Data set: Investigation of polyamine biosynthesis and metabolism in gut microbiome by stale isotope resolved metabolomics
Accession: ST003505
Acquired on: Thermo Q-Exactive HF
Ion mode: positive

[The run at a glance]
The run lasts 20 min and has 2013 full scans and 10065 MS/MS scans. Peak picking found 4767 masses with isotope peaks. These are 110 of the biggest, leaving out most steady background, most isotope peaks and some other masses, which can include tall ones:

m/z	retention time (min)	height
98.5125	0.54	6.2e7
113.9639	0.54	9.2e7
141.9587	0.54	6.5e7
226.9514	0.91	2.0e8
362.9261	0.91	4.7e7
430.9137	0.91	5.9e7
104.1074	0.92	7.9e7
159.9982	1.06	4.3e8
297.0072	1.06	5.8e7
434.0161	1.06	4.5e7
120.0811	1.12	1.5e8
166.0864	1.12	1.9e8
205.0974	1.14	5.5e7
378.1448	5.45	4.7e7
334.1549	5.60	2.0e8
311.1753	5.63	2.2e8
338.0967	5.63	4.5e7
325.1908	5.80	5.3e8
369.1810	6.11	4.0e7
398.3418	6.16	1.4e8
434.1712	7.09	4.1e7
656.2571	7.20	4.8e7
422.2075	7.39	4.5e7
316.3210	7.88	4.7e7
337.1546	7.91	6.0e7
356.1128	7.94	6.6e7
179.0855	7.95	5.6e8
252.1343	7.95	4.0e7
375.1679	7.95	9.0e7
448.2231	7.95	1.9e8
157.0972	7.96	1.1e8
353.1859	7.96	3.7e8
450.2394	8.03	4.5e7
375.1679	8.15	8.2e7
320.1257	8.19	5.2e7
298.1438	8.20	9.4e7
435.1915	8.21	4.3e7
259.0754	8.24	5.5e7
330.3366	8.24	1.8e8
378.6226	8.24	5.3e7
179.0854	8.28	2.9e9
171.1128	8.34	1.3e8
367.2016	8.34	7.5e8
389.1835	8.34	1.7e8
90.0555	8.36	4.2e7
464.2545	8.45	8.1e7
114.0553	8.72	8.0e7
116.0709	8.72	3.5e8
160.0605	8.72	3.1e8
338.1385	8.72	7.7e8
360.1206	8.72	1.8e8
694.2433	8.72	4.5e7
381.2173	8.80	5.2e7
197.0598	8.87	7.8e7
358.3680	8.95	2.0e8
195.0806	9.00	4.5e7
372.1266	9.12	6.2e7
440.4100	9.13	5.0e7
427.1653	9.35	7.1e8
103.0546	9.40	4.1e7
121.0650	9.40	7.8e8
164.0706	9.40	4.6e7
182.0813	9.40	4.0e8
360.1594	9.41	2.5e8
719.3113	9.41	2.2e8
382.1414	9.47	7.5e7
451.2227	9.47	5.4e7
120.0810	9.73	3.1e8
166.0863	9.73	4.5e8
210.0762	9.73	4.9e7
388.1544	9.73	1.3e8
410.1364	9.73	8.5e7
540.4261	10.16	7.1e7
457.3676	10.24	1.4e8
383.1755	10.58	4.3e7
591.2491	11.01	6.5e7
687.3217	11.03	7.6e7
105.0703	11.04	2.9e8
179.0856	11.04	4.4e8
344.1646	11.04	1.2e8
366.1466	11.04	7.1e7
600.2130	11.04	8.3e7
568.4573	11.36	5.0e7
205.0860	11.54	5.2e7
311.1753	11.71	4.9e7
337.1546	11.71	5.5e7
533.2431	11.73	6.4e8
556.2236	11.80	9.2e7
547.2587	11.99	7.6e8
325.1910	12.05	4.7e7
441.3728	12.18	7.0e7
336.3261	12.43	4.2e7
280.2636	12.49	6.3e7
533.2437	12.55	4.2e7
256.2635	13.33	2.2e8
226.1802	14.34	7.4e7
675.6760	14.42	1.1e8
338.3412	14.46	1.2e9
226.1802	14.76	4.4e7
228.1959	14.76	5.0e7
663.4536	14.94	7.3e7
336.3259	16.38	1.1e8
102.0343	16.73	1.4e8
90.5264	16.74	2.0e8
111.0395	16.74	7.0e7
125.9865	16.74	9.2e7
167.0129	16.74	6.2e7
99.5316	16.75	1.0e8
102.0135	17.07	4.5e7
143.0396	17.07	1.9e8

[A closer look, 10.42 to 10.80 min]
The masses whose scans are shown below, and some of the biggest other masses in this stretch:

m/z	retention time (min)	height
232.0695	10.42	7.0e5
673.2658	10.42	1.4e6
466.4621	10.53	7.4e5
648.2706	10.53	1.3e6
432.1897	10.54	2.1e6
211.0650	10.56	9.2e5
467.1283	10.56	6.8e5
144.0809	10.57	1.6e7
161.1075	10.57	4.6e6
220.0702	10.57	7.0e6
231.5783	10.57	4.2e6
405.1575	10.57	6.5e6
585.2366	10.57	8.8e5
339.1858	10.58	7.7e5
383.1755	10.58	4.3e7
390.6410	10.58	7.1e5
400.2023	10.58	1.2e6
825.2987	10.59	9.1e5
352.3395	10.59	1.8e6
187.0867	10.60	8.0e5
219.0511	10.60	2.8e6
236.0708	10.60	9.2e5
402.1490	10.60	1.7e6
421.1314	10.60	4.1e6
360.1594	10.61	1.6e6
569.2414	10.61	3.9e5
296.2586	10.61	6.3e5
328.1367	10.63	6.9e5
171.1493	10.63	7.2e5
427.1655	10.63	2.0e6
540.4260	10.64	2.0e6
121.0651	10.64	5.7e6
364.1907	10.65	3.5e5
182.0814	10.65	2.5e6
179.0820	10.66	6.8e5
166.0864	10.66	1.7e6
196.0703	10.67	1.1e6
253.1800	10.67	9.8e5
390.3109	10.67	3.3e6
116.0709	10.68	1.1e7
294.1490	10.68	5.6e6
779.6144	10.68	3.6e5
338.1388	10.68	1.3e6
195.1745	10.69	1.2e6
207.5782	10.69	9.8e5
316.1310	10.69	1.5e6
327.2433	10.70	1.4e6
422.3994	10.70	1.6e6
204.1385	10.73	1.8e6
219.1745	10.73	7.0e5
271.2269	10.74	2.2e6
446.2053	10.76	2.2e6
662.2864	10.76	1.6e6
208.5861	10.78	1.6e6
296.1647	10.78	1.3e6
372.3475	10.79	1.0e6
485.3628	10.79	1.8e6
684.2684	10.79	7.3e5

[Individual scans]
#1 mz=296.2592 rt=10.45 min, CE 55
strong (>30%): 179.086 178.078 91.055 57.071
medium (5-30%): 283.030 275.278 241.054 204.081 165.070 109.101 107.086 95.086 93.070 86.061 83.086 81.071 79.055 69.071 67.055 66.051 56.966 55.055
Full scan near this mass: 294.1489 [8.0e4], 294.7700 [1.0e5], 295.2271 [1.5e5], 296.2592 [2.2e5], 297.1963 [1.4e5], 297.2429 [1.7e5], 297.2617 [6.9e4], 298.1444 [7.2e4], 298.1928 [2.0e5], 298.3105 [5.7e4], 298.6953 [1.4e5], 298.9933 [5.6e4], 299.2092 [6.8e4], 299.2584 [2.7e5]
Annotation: Composition C18H34NO2+; not identified further. (p = 0.94).
Fragment ions: 109.101: C8H13+ (C10H21NO2 lost) | 107.086: C8H11+ (C10H23NO2 lost) | 95.086: C7H11+ | 93.070: C7H9+ | 91.055: C7H7+ | 83.086: C6H11+ | 81.071: C6H9+ | 79.055: C6H7+ | 69.071: C5H9+ | 67.055: C5H7+ | 57.071: C4H9+ | 55.055: C4H7+

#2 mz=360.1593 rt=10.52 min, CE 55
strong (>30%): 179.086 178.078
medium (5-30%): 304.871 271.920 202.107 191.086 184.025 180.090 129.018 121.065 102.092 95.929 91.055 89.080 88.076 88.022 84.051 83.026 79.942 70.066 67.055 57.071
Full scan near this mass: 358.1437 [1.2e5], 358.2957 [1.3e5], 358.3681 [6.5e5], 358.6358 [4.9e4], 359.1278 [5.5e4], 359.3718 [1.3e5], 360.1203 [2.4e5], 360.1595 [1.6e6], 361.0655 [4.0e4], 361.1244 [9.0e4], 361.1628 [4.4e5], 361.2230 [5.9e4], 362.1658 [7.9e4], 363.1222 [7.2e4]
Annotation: Likely formula C23H21NO3 ([M+H]+, ion C23H22NO3+). (p = 0.92). Class: Fluorenes.
Fragment ions: 191.086: C15H11+ (C8H11NO3 lost) | 179.086: C14H11+ (C9H11NO3 lost) | 178.078: C14H10+• | 121.065: C8H9O+ | 102.092: C5H12NO+ | 91.055: C7H7+ | 88.076: C4H10NO+ | 70.066: C4H8N+ | 67.055: C5H7+ | 57.071: C4H9+
Structure candidates for C23H21NO3 [M+H]+, most likely first: 0.09 9H-fluoren-9-ylmethyl N-[2-(4-hydroxyphenyl)ethyl]carbamate, O=C(NCCc1ccc(O)cc1)OCC1c2ccccc2-c2ccccc21 (in silico) | 0.05 O=C(NC(CO)c1ccccc1)OCC1c2ccccc2-c2ccccc21 | 0.04 CC(NC(=O)OCC1c2ccccc2-c2ccccc21)c1ccc(O)cc1 | 0.82 something else

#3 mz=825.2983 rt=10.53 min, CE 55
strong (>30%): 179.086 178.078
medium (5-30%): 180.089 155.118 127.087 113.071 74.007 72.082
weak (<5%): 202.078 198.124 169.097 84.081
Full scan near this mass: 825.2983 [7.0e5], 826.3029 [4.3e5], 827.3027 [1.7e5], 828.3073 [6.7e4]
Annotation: Small ions: 155.118 C8H15N2O+, 127.087 C6H11N2O+, 113.071 C5H9N2O+, 72.082 C4H10N+. No formula scored well. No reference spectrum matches.

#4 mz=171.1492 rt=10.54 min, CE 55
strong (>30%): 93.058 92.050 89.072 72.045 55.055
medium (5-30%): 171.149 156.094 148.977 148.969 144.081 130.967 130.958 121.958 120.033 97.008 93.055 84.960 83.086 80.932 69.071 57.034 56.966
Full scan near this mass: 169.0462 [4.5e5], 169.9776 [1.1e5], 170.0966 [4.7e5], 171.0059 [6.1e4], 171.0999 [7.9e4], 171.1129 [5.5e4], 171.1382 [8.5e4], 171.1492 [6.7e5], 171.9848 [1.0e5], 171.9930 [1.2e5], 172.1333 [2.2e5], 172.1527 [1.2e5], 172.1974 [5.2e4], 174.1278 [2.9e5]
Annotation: Likely formula C9H18N2O ([M+H]+, ion C9H19N2O+). (p = 0.90).
Fragment ions: 171.149: precursor | 93.058: C6H7N+• | 92.050: C6H6N+ | 89.072: C3H9N2O+ (C6H10 lost) | 83.086: C6H11+ (C3H8N2O lost) | 72.045: C3H6NO+ (C6H13N lost) | 69.071: C5H9+ (C4H10N2O lost) | 57.034: C3H5O+ (C6H14N2 lost) | 55.055: C4H7+ (C5H12N2O lost)
Structure candidates for C9H18N2O [M+H]+, most likely first: 0.32 3-Cyclohexyl-1,1-dimethylurea, CN(C)C(=O)NC1CCCCC1 | 0.68 something else

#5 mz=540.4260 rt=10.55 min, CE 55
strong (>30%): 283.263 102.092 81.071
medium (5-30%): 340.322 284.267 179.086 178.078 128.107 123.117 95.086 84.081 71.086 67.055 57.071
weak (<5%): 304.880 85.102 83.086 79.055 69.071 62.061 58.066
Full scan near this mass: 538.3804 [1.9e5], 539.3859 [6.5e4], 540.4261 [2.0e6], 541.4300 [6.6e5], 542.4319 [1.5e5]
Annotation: Likely formula C31H57NO6 ([M+H]+, ion C31H58NO6+). (p = 0.80).
Fragment ions: 340.322: C21H42NO2+ | 179.086: C14H11+ | 128.107: C7H14NO+ | 123.117: C9H15+ | 102.092: C5H12NO+ | 95.086: C7H11+ | 85.102: C6H13+ | 84.081: C5H10N+ | 81.071: C6H9+ | 71.086: C5H11+ | 67.055: C5H7+ | 62.061: C2H8NO+ | 57.071: C4H9+
Structure candidates for C31H57NO6 [M+H]+, most likely first: 0.18 CCCCCCCCCCCCCCCC(=O)OCCN1C(C)(C)CC(OC(=O)CCC(=O)O)CC1(C)C (in silico) | 0.82 something else

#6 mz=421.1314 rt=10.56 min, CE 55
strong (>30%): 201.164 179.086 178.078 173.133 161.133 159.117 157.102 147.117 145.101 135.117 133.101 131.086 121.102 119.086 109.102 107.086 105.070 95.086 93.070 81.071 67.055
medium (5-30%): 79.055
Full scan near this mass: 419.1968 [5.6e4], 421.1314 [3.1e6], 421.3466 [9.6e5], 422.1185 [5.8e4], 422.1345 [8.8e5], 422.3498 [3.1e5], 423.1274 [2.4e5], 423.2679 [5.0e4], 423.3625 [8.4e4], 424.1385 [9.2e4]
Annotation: Likely formula C25H22N2O2 ([M+K]+, ion C25H22KN2O2+). (p = 0.88). Class: Fluorenes. This ion alone may not settle the call.
Fragment ions: 179.086: C14H11+ | 178.078: C14H10+• | 173.133: C13H17+ | 159.117: C12H15+ | 157.102: C12H13+ | 147.117: C11H15+ | 145.101: C11H13+ | 135.117: C10H15+ | 133.101: C10H13+ | 131.086: C10H11+ | 121.102: C9H13+ | 119.086: C9H11+ | 109.102: C8H13+ | 107.086: C8H11+ | 105.070: C8H9+ | 95.086: C7H11+ | 93.070: C7H9+ | 81.071: C6H9+ | 79.055: C6H7+ | 67.055: C5H7+

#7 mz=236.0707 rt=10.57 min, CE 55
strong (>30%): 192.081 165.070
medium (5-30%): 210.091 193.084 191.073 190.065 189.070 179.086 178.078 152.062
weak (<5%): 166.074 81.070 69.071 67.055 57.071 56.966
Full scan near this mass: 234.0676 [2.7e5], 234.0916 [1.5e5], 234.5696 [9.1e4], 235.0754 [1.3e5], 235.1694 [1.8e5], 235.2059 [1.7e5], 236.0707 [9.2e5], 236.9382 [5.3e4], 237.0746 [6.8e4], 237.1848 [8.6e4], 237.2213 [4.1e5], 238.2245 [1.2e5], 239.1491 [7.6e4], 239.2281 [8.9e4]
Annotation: Best ion formula, uncertain: C15H10NO2+. (p = 0.76).
Fragment ions: 192.081: C14H10N+ (CO2 lost) | 191.073: C14H9N+• | 190.065: C14H8N+ (CH2O2 lost) | 165.070: C13H9+ (C2HNO2 lost)

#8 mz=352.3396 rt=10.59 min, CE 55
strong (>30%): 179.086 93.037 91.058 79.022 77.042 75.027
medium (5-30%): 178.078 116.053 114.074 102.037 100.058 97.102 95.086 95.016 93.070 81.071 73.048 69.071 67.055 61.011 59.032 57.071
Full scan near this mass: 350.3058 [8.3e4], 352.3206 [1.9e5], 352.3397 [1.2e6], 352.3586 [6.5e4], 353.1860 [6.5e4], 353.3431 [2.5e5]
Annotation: Small ions: 97.102 C7H13+, 95.086 C7H11+, 93.070 C7H9+, 81.071 C6H9+, 69.071 C5H9+. No formula scored well. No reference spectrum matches.

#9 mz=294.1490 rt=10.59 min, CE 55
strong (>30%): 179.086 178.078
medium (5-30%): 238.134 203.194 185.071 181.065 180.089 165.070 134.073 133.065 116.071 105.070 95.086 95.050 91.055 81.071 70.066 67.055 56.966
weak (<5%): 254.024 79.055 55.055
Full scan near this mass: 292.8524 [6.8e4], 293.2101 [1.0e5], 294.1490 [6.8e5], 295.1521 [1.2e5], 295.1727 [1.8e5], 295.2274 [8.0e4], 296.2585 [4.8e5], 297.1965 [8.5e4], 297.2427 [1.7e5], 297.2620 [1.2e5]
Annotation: Likely formula C19H19NO2 ([M+H]+, ion C19H20NO2+). (p = 0.74).
Fragment ions: 181.065: C13H9O+ (C6H11NO lost) | 179.086: C14H11+ (C5H9NO2 lost) | 178.078: C14H10+• | 165.070: C13H9+ (C6H11NO2 lost) | 133.065: C9H9O+ (C10H11NO lost) | 116.071: C5H10NO2+ (C14H10 lost) | 105.070: C8H9+ (C11H11NO2 lost) | 95.086: C7H11+ (C12H9NO2 lost) | 95.050: C6H7O+ (C13H13NO lost) | 91.055: C7H7+ | 81.071: C6H9+ | 79.055: C6H7+ | 70.066: C4H8N+ | 67.055: C5H7+ | 55.055: C4H7+
Structure candidates for C19H19NO2 [M+H]+, most likely first: 0.37 9H-fluoren-9-ylmethyl pyrrolidine-2-carboxylate, O=C(OCC1c2ccccc2-c2ccccc21)C1CCCN1 | 0.63 something else

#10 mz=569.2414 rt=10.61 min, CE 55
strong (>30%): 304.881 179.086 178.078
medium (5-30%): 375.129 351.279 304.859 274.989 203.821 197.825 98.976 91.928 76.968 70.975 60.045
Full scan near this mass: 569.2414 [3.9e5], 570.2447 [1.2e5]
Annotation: Likely formula C35H34N2O4 ([M+Na]+, ion C35H34N2NaO4+). This ion alone may not settle the call. (p = 0.81).
Fragment ions: 179.086: C14H11+ | 178.078: C14H10+• | 60.045: C2H6NO+

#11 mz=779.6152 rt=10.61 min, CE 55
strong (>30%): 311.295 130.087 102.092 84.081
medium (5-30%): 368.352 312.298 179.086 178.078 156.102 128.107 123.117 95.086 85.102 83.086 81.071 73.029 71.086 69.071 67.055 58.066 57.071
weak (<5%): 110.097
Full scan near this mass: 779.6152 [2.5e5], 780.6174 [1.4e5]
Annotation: Small ions: 156.102 C8H14NO2+, 130.087 C6H12NO2+, 128.107 C7H14NO+, 123.117 C9H15+, 102.092 C5H12NO+, 95.086 C7H11+, 85.102 C6H13+, 84.081 C5H10N+, 83.086 C6H11+, 81.071 C6H9+, 73.029 C3H5O2+, 71.086 C5H11+, 67.055 C5H7+. Possible markers: 84.081 (lysine or pipecolate immonium). No formula scored well. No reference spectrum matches.

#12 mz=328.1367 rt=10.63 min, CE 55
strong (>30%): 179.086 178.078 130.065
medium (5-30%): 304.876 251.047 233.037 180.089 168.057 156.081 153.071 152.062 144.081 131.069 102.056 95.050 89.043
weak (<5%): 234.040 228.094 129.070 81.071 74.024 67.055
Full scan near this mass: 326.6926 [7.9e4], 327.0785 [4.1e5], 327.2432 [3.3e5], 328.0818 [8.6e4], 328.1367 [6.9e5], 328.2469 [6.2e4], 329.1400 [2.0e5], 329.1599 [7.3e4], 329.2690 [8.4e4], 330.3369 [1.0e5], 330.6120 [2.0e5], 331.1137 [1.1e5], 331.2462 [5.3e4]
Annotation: Likely formula C19H21NO2S ([M+H]+, ion C19H22NO2S+). (p = 0.81).
Fragment ions: 179.086: C14H11+ (C5H11NO2S lost) | 178.078: C14H10+• | 156.081: C11H10N+ (C8H12O2S lost) | 153.071: C12H9+ (C7H13NO2S lost) | 152.062: C12H8+• | 144.081: C10H10N+ (C9H12O2S lost) | 130.065: C9H8N+ (C10H14O2S lost) | 129.070: C10H9+ (C9H13NO2S lost) | 102.056: C4H8NO2+ | 95.050: C6H7O+ | 89.043: C4H9S+ | 81.071: C6H9+ | 74.024: C2H4NO2+ | 67.055: C5H7+
Structure candidates for C19H21NO2S [M+H]+, most likely first: 0.18 9H-fluoren-9-ylmethyl N-(3-methylsulfanylpropyl)carbamate, CSCCCNC(=O)OCC1c2ccccc2-c2ccccc21 (in silico) | 0.82 something else

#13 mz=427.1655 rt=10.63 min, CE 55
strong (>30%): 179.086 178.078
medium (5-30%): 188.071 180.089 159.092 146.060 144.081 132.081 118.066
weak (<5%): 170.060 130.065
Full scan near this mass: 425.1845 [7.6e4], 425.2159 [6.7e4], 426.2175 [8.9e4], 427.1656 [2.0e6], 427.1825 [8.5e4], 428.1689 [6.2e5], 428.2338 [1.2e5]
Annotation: [M+H]+ of C26H22N2O4; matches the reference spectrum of O=C(NC(Cc1c[nH]c2ccccc12)C(=O)O)OCC1c2ccccc2-c2ccccc21. Isomers are not excluded.
Fragment ions: 188.071: C11H10NO2+ from *C(Cc1c[nH]c2ccccc12)C(=O)O | 179.086: C14H11+ from *CC1c2ccccc2-c2ccccc21 | 178.078: C14H10+• | 170.060: C11H8NO+ | 159.092: C10H11N2+ tryptophan immonium | 146.060: C9H8NO+ | 144.081: C10H10N+ | 132.081: C9H10N+ from *Cc1c[nH]c2ccccc12 | 130.065: C9H8N+ indolylmethyl (quinolinium) | 118.066: C8H8N+ from *c1c[nH]c2ccccc12

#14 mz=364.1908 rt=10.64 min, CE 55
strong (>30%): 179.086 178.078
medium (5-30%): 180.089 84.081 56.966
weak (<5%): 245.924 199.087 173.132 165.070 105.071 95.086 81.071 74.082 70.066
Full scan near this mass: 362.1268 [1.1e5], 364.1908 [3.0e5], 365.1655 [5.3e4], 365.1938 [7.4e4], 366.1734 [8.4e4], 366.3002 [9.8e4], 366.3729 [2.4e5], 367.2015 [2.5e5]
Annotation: Likely formula C23H25NO3 ([M+H]+, ion C23H26NO3+). (p = 0.70). Class: Fluorenes.
Fragment ions: 179.086: C14H11+ (C9H15NO3 lost) | 178.078: C14H10+• | 95.086: C7H11+ | 84.081: C5H10N+ | 81.071: C6H9+
Structure candidates for C23H25NO3 [M+H]+, most likely first: 0.18 CC(=O)CC1CCCCN1C(=O)OCC1c2ccccc2-c2ccccc21 | 0.82 something else

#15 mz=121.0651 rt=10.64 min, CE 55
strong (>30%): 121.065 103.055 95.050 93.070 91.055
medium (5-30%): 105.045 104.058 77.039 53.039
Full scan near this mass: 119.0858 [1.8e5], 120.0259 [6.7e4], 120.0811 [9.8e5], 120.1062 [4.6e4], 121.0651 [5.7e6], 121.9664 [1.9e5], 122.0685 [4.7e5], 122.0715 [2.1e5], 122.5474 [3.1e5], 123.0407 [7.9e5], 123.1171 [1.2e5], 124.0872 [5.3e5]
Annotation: Composition C8H9O+; not identified further. May be an in-source fragment. (p = 1.00).
Fragment ions: 121.065: precursor | 103.055: C8H7+ (H2O lost) | 95.050: C6H7O+ (C2H2 lost) | 93.070: C7H9+ (CO lost) | 91.055: C7H7+ (CH2O lost) | 77.039: C6H5+ (C2H4O lost) | 53.039: C4H5+ (C4H4O lost)

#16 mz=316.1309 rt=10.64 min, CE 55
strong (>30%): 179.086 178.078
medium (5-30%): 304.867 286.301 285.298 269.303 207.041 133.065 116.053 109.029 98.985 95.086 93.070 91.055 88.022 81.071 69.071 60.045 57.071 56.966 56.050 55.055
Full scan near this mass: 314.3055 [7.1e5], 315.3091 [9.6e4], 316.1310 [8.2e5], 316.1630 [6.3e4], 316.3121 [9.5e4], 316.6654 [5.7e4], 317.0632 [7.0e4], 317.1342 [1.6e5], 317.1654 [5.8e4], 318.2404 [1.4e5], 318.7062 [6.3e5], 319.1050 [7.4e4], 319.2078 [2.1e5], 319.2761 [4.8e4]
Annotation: Appears at about the same time as scan 9, and together they fit one molecule, C19H19NO2, as [M+H]+ there and [M+Na]+ here. Tentatively 9H-fluoren-9-ylmethyl pyrrolidine-2-carboxylate, O=C(OCC1c2ccccc2-c2ccccc21)C1CCCN1 (C19H19NO2, [M+Na]+). This ion alone may not settle the call. (p = 0.62).
Fragment ions: 179.086: C14H11+ (C5H8NNaO2 lost) | 178.078: C14H10+• | 133.065: C9H9O+ (C10H10NNaO lost) | 109.029: C6H5O2+ | 95.086: C7H11+ | 93.070: C7H9+ | 91.055: C7H7+ | 81.071: C6H9+ | 69.071: C5H9+ | 60.045: C2H6NO+ | 57.071: C4H9+ | 56.050: C3H6N+ | 55.055: C4H7+

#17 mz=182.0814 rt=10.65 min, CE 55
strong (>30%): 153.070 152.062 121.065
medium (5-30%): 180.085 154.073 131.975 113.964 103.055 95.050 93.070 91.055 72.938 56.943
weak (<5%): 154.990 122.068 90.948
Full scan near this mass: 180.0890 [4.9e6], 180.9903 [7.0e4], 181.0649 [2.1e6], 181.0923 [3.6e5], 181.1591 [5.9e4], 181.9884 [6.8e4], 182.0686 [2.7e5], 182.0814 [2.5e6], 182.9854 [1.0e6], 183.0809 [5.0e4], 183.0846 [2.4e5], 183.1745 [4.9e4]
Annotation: Composition C9H12NO3+; not identified further. (p = 0.94).
Fragment ions: 121.065: C8H9O+ (CH3NO2 lost) | 103.055: C8H7+ (CH5NO3 lost) | 95.050: C6H7O+ (C3H5NO2 lost) | 93.070: C7H9+ (C2H3NO3 lost) | 91.055: C7H7+ (C2H5NO3 lost)

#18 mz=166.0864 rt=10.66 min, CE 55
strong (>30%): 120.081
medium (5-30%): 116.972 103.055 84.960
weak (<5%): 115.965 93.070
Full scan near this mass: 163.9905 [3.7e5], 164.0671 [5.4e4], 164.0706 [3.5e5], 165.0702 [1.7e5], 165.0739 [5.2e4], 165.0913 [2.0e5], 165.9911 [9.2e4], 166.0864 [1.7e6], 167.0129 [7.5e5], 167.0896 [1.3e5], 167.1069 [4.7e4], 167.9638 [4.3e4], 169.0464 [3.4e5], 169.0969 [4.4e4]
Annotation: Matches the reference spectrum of Phenylalanine. Formula C9H11NO2, ion [M+H]+, structure NC(Cc1ccccc1)C(=O)O.
Fragment ions: 120.081: C8H10N+ (CH2O2 lost) | 103.055: C8H7+ (CH5NO2 lost) | 93.070: C7H9+ (C2H3NO2 lost)

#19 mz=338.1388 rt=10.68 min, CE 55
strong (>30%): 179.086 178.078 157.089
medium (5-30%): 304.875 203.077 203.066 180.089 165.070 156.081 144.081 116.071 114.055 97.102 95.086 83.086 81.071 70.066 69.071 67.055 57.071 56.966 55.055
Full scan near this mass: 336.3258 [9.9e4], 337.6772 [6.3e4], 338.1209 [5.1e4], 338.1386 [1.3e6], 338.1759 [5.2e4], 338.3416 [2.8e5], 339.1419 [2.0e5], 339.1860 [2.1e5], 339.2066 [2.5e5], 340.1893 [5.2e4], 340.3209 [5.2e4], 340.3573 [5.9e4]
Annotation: Composition C20H20NO4+; not identified further. (p = 1.00). Class: Fluorenes.
Fragment ions: 179.086: C14H11+ (C6H9NO4 lost) | 178.078: C14H10+• | 165.070: C13H9+ (C7H11NO4 lost) | 157.089: C11H11N+• | 156.081: C11H10N+ (C9H10O4 lost) | 144.081: C10H10N+ (C10H10O4 lost) | 116.071: C5H10NO2+ | 114.055: C5H8NO2+ | 97.102: C7H13+ | 95.086: C7H11+ | 83.086: C6H11+ | 81.071: C6H9+ | 70.066: C4H8N+ | 69.071: C5H9+ | 67.055: C5H7+ | 57.071: C4H9+ | 55.055: C4H7+

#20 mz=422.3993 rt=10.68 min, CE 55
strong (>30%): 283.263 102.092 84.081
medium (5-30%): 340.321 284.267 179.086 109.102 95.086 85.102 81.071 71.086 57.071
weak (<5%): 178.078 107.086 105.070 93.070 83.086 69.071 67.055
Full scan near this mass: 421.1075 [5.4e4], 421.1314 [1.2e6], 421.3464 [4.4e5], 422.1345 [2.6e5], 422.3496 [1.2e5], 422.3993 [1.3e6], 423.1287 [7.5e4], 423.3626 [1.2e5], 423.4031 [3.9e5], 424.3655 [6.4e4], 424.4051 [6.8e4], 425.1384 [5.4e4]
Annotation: Small ions: 109.102 C8H13+, 102.092 C5H12NO+, 95.086 C7H11+, 85.102 C6H13+, 84.081 C5H10N+, 81.071 C6H9+, 71.086 C5H11+. Possible markers: 84.081 (lysine or pipecolate immonium). No formula scored well. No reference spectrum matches.

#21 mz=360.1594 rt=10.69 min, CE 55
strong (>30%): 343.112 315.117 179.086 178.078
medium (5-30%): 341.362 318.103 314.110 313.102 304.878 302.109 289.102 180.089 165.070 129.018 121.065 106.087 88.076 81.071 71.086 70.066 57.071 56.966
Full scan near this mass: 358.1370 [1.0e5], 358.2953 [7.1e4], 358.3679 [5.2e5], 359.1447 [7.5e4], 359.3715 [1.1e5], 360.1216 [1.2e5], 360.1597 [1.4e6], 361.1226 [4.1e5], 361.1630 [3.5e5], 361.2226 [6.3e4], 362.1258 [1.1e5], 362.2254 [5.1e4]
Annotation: Best ion formula, uncertain: C23H22NO3+. (p = 0.51).
Fragment ions: 289.102: C23H13+ | 179.086: C14H11+ (C9H11NO3 lost) | 178.078: C14H10+• | 165.070: C13H9+ (C10H13NO3 lost) | 121.065: C8H9O+ | 106.087: C4H12NO2+ | 88.076: C4H10NO+ | 81.071: C6H9+ | 71.086: C5H11+ | 70.066: C4H8N+ | 57.071: C4H9+

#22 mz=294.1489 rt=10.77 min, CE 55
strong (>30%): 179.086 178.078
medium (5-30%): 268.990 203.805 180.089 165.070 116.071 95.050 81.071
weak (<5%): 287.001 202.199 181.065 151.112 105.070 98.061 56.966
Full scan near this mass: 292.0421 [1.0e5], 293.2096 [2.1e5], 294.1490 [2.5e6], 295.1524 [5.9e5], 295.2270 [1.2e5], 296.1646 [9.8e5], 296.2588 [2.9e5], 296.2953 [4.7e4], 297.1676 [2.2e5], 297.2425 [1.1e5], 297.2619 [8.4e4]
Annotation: Appears at about the same time as scan 16, and together they fit one molecule, C19H19NO2, as [M+Na]+ there and [M+H]+ here. The ion is then C19H20NO2+.
Fragment ions: 179.086: C14H11+ (C5H9NO2 lost) | 178.078: C14H10+• | 165.070: C13H9+ (C6H11NO2 lost) | 151.112: C10H15O+ (C9H5NO lost) | 116.071: C5H10NO2+ (C14H10 lost) | 105.070: C8H9+ (C11H11NO2 lost) | 95.050: C6H7O+ (C13H13NO lost) | 81.071: C6H9+
Structure candidates for C19H19NO2 [M+H]+, most likely first: 0.38 9H-fluoren-9-ylmethyl pyrrolidine-2-carboxylate, O=C(OCC1c2ccccc2-c2ccccc21)C1CCCN1 | 0.62 something else

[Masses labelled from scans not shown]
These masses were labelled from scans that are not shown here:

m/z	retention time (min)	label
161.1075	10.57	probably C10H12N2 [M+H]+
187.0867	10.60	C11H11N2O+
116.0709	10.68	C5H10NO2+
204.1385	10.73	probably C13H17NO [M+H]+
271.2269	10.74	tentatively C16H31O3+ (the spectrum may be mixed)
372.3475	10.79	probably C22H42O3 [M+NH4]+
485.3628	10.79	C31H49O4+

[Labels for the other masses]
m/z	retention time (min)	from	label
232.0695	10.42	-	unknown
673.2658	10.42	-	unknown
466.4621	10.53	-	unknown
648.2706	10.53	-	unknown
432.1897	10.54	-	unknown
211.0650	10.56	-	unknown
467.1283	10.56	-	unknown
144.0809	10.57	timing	probably [M+H-NH3]+ of the molecule that gives 161.1075 (C10H12N2)
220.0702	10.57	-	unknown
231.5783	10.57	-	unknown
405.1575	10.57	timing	probably [M+Na]+ of the molecule that gives 421.1314 (C25H22N2O2)
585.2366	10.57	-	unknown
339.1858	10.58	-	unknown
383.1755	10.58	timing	probably [M+H]+ of the molecule that gives 421.1314 (C25H22N2O2)
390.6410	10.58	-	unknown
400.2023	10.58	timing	probably [M+NH4]+ of the molecule that gives 421.1314 (C25H22N2O2)
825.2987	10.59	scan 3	unknown
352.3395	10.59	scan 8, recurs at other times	unknown (perhaps background, or a peak's tail)
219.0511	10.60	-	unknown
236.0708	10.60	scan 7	tentatively C15H10NO2+
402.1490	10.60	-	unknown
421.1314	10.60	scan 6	probably C25H22N2O2 [M+K]+
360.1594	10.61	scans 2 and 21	probably C23H21NO3 [M+H]+
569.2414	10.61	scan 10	probably C35H34N2O4 [M+Na]+
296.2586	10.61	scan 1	C18H34NO2+
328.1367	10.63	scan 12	probably C19H21NO2S [M+H]+
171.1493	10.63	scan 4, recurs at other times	probably C9H18N2O [M+H]+ (perhaps background, or a peak's tail)
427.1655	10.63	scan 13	putatively O=C(NC(Cc1c[nH]c2ccccc12)C(=O)O)OCC1c2ccccc2-c2ccccc21, C26H22N2O4 [M+H]+
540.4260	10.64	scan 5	probably C31H57NO6 [M+H]+
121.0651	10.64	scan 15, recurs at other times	C8H9O+ (perhaps background, or a peak's tail)
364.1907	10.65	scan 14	probably C23H25NO3 [M+H]+
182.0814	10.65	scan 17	C9H12NO3+
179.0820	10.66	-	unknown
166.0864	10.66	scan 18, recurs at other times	putatively Phenylalanine, C9H11NO2 [M+H]+ (perhaps background, or a peak's tail)
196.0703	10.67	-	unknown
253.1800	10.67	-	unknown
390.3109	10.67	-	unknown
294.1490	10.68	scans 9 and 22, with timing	probably [M+H]+ of the molecule that gives 316.1310 (C19H19NO2)
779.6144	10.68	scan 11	unknown
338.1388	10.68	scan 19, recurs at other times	C20H20NO4+ (perhaps background, or a peak's tail)
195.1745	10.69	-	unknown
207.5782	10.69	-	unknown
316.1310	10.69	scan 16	tentatively 9H-fluoren-9-ylmethyl pyrrolidine-2-carboxylate, C19H19NO2 [M+Na]+
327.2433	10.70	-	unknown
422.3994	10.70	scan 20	unknown
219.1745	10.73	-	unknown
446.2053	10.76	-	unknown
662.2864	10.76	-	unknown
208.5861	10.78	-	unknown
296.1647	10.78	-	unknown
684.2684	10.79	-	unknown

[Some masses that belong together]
- At 10.57 min, 2 masses probably come from one molecule, C10H12N2: 161.1075 [M+H]+ and 144.0809 [M+H-NH3]+.
- At 10.60 min, 4 masses probably come from one molecule, C25H22N2O2: 421.1314 [M+K]+, 383.1755 [M+H]+, 405.1575 [M+Na]+ and 400.2023 [M+NH4]+.
- At 10.69 min, 2 masses probably come from one molecule, tentatively 9H-fluoren-9-ylmethyl pyrrolidine-2-carboxylate (C19H19NO2): 316.1310 [M+Na]+ and 294.1490 [M+H]+.